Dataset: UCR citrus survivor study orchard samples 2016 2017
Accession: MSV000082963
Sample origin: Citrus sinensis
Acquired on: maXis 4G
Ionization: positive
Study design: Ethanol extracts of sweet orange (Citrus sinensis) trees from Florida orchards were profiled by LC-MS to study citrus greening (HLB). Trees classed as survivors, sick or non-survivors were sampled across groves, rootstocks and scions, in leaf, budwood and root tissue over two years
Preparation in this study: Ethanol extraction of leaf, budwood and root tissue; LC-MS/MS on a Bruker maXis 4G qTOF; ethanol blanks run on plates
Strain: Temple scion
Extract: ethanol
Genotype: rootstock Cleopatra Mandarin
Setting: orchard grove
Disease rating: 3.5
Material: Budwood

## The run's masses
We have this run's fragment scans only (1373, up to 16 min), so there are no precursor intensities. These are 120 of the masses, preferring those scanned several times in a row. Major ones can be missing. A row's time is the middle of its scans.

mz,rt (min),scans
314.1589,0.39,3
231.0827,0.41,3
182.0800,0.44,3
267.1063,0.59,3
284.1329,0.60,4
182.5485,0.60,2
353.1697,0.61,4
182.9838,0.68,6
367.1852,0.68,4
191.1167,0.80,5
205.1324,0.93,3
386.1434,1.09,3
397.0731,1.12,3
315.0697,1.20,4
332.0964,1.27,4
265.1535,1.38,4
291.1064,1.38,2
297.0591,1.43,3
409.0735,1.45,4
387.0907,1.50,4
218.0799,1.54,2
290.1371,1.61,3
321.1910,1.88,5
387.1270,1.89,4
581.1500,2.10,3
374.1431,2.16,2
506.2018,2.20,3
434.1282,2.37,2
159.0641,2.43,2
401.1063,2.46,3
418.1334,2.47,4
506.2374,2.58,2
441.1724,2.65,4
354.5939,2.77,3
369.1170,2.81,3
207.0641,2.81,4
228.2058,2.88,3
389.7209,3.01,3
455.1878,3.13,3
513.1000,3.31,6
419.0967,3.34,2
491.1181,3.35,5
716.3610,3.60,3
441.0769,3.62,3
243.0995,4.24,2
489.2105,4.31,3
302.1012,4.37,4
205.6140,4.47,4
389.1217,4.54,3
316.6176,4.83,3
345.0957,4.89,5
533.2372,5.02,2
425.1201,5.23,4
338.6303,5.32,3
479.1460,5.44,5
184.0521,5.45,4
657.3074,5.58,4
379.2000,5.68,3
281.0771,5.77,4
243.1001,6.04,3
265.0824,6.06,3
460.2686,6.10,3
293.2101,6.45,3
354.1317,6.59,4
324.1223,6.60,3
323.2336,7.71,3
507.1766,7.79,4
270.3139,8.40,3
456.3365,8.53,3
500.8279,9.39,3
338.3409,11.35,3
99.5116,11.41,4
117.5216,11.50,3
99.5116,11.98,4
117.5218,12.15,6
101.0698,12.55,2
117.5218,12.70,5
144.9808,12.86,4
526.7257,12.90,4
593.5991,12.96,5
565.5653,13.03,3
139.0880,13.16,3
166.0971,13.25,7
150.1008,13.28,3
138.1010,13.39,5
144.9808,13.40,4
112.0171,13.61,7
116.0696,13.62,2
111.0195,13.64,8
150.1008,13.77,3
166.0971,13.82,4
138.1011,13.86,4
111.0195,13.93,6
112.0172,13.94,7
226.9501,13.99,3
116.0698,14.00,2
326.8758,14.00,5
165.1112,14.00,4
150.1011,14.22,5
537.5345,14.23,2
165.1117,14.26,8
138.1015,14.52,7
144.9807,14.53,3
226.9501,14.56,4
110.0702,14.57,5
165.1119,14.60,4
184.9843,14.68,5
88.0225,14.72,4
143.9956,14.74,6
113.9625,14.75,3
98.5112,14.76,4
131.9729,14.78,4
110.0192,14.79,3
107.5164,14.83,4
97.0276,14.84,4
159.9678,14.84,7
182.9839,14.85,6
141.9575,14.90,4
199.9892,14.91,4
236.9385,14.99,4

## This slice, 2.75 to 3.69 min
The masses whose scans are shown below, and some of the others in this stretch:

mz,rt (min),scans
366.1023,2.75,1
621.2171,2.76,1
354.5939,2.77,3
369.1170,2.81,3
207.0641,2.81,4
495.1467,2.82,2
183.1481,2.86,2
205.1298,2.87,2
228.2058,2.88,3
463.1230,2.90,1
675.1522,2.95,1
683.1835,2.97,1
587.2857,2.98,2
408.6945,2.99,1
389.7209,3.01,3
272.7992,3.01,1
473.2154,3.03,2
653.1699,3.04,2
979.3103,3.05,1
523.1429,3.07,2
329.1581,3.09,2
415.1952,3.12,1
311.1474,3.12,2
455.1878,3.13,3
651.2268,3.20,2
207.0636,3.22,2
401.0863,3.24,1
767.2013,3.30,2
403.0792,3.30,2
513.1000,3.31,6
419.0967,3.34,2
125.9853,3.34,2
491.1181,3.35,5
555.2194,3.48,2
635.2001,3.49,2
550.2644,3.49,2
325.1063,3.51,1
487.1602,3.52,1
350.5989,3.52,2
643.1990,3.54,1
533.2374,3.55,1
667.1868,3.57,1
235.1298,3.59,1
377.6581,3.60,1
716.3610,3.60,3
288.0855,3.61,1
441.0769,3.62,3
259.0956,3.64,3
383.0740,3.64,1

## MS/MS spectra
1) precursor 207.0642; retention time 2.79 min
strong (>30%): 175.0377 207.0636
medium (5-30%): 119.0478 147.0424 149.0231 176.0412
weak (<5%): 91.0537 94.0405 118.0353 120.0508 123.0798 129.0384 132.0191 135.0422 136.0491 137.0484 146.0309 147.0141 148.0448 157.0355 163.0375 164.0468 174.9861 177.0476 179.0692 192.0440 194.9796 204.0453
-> Composition C11H11O4+; not identified further.
Fragment ions:
207.0636: C11H11O4+ precursor
179.0692: C10H11O3+ (CO lost)
175.0377: C10H7O3+ (CH4O lost)
149.0231: C8H5O3+ (C3H6O lost)
147.0424: C9H7O2+ (C2H4O2 lost)
119.0478: C8H7O+ (C3H4O3 lost)

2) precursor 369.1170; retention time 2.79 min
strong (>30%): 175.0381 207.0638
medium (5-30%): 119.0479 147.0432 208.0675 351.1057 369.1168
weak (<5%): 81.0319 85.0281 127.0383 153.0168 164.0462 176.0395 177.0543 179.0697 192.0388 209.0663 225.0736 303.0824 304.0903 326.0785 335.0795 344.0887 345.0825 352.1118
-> Composition C17H21O9+; not identified further.
Fragment ions:
369.1168: C17H21O9+ precursor
351.1057: C17H19O8+ (H2O lost)
207.0638: C11H11O4+
175.0381: C10H7O3+
147.0432: C9H7O2+
119.0479: C8H7O+

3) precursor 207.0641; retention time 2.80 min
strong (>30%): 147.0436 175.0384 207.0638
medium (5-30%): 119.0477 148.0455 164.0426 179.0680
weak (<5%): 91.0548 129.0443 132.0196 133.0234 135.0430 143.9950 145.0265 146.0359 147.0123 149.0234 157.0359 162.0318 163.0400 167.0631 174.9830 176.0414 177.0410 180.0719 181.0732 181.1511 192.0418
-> Composition C11H11O4+; not identified further.
Fragment ions:
207.0638: C11H11O4+ precursor
175.0384: C10H7O3+ (CH4O lost)
149.0234: C8H5O3+ (C3H6O lost)
147.0436: C9H7O2+ (C2H4O2 lost)
119.0477: C8H7O+ (C3H4O3 lost)
91.0548: C7H7+

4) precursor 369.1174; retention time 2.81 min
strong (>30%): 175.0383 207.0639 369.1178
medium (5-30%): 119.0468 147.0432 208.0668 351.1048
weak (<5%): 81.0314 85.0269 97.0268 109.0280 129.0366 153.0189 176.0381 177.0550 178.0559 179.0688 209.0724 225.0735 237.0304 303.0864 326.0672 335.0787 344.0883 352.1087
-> Composition C17H21O9+; not identified further.
Fragment ions:
369.1178: C17H21O9+ precursor
351.1048: C17H19O8+ (H2O lost)
207.0639: C11H11O4+
175.0383: C10H7O3+
147.0432: C9H7O2+

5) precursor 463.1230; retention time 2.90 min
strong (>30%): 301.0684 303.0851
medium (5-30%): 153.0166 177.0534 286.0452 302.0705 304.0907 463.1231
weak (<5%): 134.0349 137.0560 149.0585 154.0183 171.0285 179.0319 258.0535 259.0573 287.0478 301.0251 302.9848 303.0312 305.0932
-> Composition C22H23O11+; not identified further.
Fragment ions:
463.1231: C22H23O11+ precursor
303.0851: C16H15O6+
301.0684: C16H13O6+
177.0534: C10H9O3+

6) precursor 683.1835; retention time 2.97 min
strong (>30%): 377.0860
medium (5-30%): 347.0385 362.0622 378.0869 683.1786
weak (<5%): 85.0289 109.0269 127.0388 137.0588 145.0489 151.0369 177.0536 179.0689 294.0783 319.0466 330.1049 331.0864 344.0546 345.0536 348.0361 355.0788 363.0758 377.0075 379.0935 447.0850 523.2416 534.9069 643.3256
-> Likely formula C30H34O18 ([M+H]+, ion C30H35O18+).
Fragment ions:
683.1786: C30H35O18+ precursor
377.0860: C18H17O9+
347.0385: C16H11O9+
319.0466: C15H11O8+
145.0489: C6H9O4+

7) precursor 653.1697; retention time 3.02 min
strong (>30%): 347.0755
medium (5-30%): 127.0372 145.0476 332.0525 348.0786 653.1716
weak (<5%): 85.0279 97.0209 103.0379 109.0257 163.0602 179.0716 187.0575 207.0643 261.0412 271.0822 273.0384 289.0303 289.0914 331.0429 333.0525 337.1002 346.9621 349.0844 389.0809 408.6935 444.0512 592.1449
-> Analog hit: Spinacetin 3-gentiobioside | COc1cc(-c2oc3cc(O)c(OC)c(O)c3c(=O)c2OC2OC(COC3OC(CO)C(O)C(O)C3O)C(O)C(O)C2O)ccc1O | [M+H]+ | delta -18.0106 | -H2O. (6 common, 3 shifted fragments) That gives C29H33O17+. The scaffold is a hypothesis.
Fragment ions:
653.1716: C29H33O17+ precursor
347.0755: C17H15O8+
331.0429: C16H11O8+
273.0384: C14H9O6+
261.0412: C13H9O6+
163.0602: C6H11O5+
85.0279: C4H5O2+

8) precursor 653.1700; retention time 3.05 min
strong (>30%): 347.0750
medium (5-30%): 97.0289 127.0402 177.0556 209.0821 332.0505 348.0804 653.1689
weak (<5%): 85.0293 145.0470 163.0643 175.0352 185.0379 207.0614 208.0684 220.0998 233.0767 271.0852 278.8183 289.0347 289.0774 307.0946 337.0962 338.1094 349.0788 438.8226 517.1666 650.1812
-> Composition C29H33O17+; not identified further.
Fragment ions:
653.1689: C29H33O17+ precursor
347.0750: C17H15O8+
337.0962: C9H21O13+
289.0347: C14H9O7+
209.0821: C11H13O4+
177.0556: C10H9O3+
97.0289: C5H5O2+

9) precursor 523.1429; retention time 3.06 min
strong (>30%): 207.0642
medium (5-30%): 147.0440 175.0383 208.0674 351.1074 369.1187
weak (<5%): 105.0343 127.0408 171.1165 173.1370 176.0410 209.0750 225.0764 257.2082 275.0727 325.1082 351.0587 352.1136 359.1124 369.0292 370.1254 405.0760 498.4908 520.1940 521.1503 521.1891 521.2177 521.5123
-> Likely formula C24H26O13 ([M+H]+, ion C24H27O13+). Class: Organooxygen compounds.
Fragment ions:
369.1187: C17H21O9+
351.1074: C17H19O8+
207.0642: C11H11O4+
175.0383: C10H7O3+
147.0440: C9H7O2+

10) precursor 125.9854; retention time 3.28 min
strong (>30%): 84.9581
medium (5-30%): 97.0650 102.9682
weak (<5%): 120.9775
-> Reads as calcium adduct ion (CaC3H4NO2+).

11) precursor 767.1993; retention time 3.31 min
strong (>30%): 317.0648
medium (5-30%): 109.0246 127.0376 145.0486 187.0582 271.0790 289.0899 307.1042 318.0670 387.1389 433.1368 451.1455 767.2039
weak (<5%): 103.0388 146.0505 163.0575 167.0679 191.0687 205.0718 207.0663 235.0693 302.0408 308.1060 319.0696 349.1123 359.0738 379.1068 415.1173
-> Likely formula C34H38O20 ([M+H]+, ion C34H39O20+).
Fragment ions:
767.2039: C34H39O20+ precursor
451.1455: C18H27O13+
433.1368: C18H25O12+
387.1389: C28H19O2+
349.1123: C14H21O10+
317.0648: C16H13O7+
307.1042: C12H19O9+
289.0899: C12H17O8+
271.0790: C12H15O7+
207.0663: C11H11O4+
187.0582: C8H11O5+
145.0486: C6H9O4+
127.0376: C6H7O3+
Structure candidates for C34H38O20 [M+H]+, most likely first:
COc1cc(-c2oc3cc(O)cc(O)c3c(=O)c2OC2OC(COC(=O)CC(C)(O)CC(=O)O)C(O)C(O)C2OC2OC(C)C(=O)C(O)C2O)ccc1O (in silico), p=11%
other, p=89%

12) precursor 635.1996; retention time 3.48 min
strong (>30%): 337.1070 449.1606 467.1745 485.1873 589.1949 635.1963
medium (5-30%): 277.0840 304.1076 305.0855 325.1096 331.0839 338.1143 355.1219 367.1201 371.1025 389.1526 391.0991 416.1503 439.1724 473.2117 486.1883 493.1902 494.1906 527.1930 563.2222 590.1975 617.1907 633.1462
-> Mass differences fit H2O to 617.1907, CH2O2 to 589.1949. Ranked ion formulas (unconfirmed): C36H31N2O9+ 0.12. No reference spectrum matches.

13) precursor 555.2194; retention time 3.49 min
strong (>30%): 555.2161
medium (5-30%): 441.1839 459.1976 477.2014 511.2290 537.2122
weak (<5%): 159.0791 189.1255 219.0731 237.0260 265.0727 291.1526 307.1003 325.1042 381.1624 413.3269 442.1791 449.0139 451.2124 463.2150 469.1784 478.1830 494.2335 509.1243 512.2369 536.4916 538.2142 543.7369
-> Tentative composition C28H36NaO10+.
Fragment ions:
555.2161: C28H36NaO10+ precursor
537.2122: C28H34NaO9+ (H2O lost)
511.2290: C27H36NaO8+ (CO2 lost)
469.1784: C24H30NaO8+ (C4H6O2 lost)
463.2150: C28H31O6+
441.1839: C23H30NaO7+
265.0727: C13H13O6+

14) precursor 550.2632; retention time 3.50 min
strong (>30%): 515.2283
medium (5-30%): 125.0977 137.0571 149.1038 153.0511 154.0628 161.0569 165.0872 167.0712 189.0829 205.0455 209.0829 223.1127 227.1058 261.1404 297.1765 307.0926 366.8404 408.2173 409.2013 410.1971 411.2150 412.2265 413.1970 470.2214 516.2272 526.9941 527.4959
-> Tentative composition C28H40NO10+. A better scan would help confirm this.
Fragment ions:
515.2283: C28H35O9+ (H2O + NH3 lost)
413.1970: C24H29O6+
411.2150: C25H31O5+
409.2013: C25H29O5+
408.2173: C25H30NO4+
227.1058: C15H15O2+
223.1127: C16H15O+
167.0712: C9H11O3+

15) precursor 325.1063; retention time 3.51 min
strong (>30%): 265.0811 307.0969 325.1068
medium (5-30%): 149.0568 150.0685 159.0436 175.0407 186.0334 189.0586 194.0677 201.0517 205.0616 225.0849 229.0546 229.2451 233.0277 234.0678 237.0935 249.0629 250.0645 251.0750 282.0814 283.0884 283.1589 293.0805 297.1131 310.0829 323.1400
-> Composition C19H17O5+; not identified further. A better scan would help confirm this.

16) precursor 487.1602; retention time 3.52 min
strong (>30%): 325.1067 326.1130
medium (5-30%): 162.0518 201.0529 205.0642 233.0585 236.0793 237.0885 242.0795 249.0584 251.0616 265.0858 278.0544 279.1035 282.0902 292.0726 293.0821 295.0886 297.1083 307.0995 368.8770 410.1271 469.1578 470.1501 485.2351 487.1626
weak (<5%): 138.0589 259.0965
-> Tentative composition C25H27O10+.
Fragment ions:
487.1626: C25H27O10+ precursor
325.1067: C19H17O5+
307.0995: C12H19O9+
293.0821: C18H13O4+
279.1035: C18H15O3+
265.0858: C17H13O3+
259.0965: C15H15O4+
249.0584: C9H13O8+
233.0585: C16H9O2+
205.0642: C15H9O+
201.0529: C12H9O3+

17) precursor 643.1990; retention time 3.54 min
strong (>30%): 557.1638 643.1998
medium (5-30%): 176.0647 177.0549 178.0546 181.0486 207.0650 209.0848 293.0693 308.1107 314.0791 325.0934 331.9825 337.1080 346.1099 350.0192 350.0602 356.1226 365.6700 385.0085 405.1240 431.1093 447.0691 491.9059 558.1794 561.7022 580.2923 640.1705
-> Tentative composition C30H36NaO14+.
Fragment ions:
643.1998: C30H36NaO14+ precursor
431.1093: C23H20NaO7+
405.1240: C13H25O14+
325.0934: C15H17O8+
293.0693: C7H17O12+
207.0650: C11H11O4+
181.0486: C9H9O4+
177.0549: C10H9O3+
Structure candidates for C30H36O14 [M+Na]+, most likely first:
COc1cc(C2Oc3c(OC)cc(C=CC(=O)OCC4OC(OC(C)(C)C(=O)O)C(O)C(O)C4O)cc3C2CO)ccc1O, p=8%
COc1ccc(C2CC(=O)c3c(O)c(C)c(OC4OC(COC(=O)CC(C)(O)CC(=O)O)C(O)C(O)C4O)c(C)c3O2)cc1, p=5%
other, p=87%

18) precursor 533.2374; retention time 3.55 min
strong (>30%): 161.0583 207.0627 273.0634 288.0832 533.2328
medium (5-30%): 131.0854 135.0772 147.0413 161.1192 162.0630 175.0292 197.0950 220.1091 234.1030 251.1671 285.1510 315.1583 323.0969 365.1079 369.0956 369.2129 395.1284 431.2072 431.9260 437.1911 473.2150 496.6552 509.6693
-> Tentative composition C28H37O10+. A better scan would help confirm this. Much of the strong signal is not assigned to this ion.

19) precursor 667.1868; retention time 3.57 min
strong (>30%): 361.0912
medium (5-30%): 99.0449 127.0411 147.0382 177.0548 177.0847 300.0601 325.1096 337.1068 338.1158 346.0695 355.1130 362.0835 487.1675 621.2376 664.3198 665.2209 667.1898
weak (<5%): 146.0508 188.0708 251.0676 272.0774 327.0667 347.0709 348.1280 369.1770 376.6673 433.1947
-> Tentative composition C30H35O17+.
Fragment ions:
667.1898: C30H35O17+ precursor
361.0912: C18H17O8+
355.1130: C27H15O+
337.1068: C20H17O5+
325.1096: C12H21O10+
177.0548: C10H9O3+
99.0449: C5H7O2+
Structure candidates for C30H34O17 [M+H]+, most likely first:
Sudachiin C, COc1cc(-c2cc(=O)c3c(O)c(OC)c(OC4OC(COC(=O)CC(C)(O)COC=O)C(O)C(O)C4O)c(OC)c3o2)ccc1O, p=10%
COc1cc(-c2cc(=O)c3c(O)c(OC)c(OC(=O)CC(C)(O)CC(=O)O)c(OC)c3o2)ccc1OC1OC(CO)C(O)C(O)C1O, p=6%
Sudachiin B, COc1cc(-c2cc(=O)c3c(O)c(OC)c(O)c(OC)c3o2)ccc1OC1OC(COC(=O)CC(C)(O)COC=O)C(O)C(O)C1O, p=5%
COc1cc(-c2cc(=O)c3c(O)c(OC)c(OC4OC(COC(=O)CC(C)(O)CC(=O)O)C(O)C(O)C4O)c(OC)c3o2)ccc1O, p=3%
other, p=76%

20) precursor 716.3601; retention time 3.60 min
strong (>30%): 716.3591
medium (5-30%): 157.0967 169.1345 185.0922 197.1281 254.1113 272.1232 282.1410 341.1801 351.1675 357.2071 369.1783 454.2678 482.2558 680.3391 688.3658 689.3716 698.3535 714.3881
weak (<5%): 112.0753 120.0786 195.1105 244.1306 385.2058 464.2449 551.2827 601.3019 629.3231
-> Mass differences fit CO to 688.3658, 2 H2O to 680.3391. By mass alone: 169.1345 C9H17N2O+. No confident formula. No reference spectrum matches.

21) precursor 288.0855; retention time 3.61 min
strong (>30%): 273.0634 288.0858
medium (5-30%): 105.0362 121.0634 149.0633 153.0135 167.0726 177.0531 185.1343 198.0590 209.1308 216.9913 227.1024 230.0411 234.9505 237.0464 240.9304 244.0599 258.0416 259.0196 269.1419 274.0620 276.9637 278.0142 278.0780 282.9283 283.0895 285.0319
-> Likely formula C15H13NO5 ([M+H]+, ion C15H14NO5+).

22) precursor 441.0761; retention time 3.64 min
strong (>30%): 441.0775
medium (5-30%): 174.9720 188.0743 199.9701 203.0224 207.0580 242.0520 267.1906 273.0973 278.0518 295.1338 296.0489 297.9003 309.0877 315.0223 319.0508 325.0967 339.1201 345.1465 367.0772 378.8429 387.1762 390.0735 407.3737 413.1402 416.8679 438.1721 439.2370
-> Tentative composition C20H18NaO10+. A better scan would help confirm this.

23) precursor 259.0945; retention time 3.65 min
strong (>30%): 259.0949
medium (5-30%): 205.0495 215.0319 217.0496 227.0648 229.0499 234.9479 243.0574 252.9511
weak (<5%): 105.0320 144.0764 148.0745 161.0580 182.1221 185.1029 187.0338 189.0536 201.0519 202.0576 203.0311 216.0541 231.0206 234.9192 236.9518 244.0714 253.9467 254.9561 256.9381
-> Tentative composition C15H15O4+.

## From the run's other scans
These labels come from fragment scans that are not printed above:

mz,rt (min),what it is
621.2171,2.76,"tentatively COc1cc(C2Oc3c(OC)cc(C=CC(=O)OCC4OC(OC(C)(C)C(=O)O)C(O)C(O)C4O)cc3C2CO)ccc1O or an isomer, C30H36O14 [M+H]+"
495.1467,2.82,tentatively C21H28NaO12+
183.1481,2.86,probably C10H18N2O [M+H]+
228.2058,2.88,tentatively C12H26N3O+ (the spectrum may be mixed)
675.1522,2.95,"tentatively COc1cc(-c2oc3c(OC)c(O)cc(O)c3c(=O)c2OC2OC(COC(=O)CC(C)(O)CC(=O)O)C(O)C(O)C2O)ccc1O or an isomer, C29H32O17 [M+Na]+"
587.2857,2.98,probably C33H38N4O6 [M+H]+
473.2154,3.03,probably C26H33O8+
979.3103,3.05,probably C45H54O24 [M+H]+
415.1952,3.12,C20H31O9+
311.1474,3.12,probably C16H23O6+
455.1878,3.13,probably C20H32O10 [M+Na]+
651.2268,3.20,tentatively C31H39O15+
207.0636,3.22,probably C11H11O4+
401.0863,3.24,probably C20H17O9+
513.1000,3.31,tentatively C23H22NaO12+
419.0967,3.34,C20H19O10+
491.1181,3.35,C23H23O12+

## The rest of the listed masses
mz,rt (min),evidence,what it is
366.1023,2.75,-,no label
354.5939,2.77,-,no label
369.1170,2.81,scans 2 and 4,C17H21O9+
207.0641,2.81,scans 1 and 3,C11H11O4+
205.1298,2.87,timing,probably [M+Na]+ of the molecule that gives 183.1481 (C10H18N2O)
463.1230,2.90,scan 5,C22H23O11+
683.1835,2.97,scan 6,probably C30H34O18 [M+H]+
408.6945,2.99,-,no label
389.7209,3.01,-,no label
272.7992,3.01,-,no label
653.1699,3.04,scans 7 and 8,C29H33O17+
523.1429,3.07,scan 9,probably C24H26O13 [M+H]+
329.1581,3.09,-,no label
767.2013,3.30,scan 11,probably C34H38O20 [M+H]+
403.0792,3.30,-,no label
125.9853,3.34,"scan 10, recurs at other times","probably a calcium adduct ion (perhaps background, or a peak's tail)"
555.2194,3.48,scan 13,tentatively C28H36NaO10+
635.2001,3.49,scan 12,no label
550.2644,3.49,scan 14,tentatively C28H40NO10+
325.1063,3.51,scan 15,probably C19H17O5+
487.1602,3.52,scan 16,tentatively C25H27O10+
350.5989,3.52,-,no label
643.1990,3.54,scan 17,tentatively C30H36NaO14+
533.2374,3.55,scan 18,tentatively C28H37O10+ (the spectrum may be mixed)
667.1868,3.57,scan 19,tentatively C30H35O17+
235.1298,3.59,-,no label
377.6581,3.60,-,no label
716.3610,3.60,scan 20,no label
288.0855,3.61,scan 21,probably C15H13NO5 [M+H]+
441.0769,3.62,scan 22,tentatively C20H18NaO10+
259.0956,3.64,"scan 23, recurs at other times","tentatively C15H15O4+ (perhaps background, or a peak's tail)"
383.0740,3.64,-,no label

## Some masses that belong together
- At 2.86 min, 2 masses probably come from one molecule, C10H18N2O: 183.1481 [M+H]+ and 205.1298 [M+Na]+.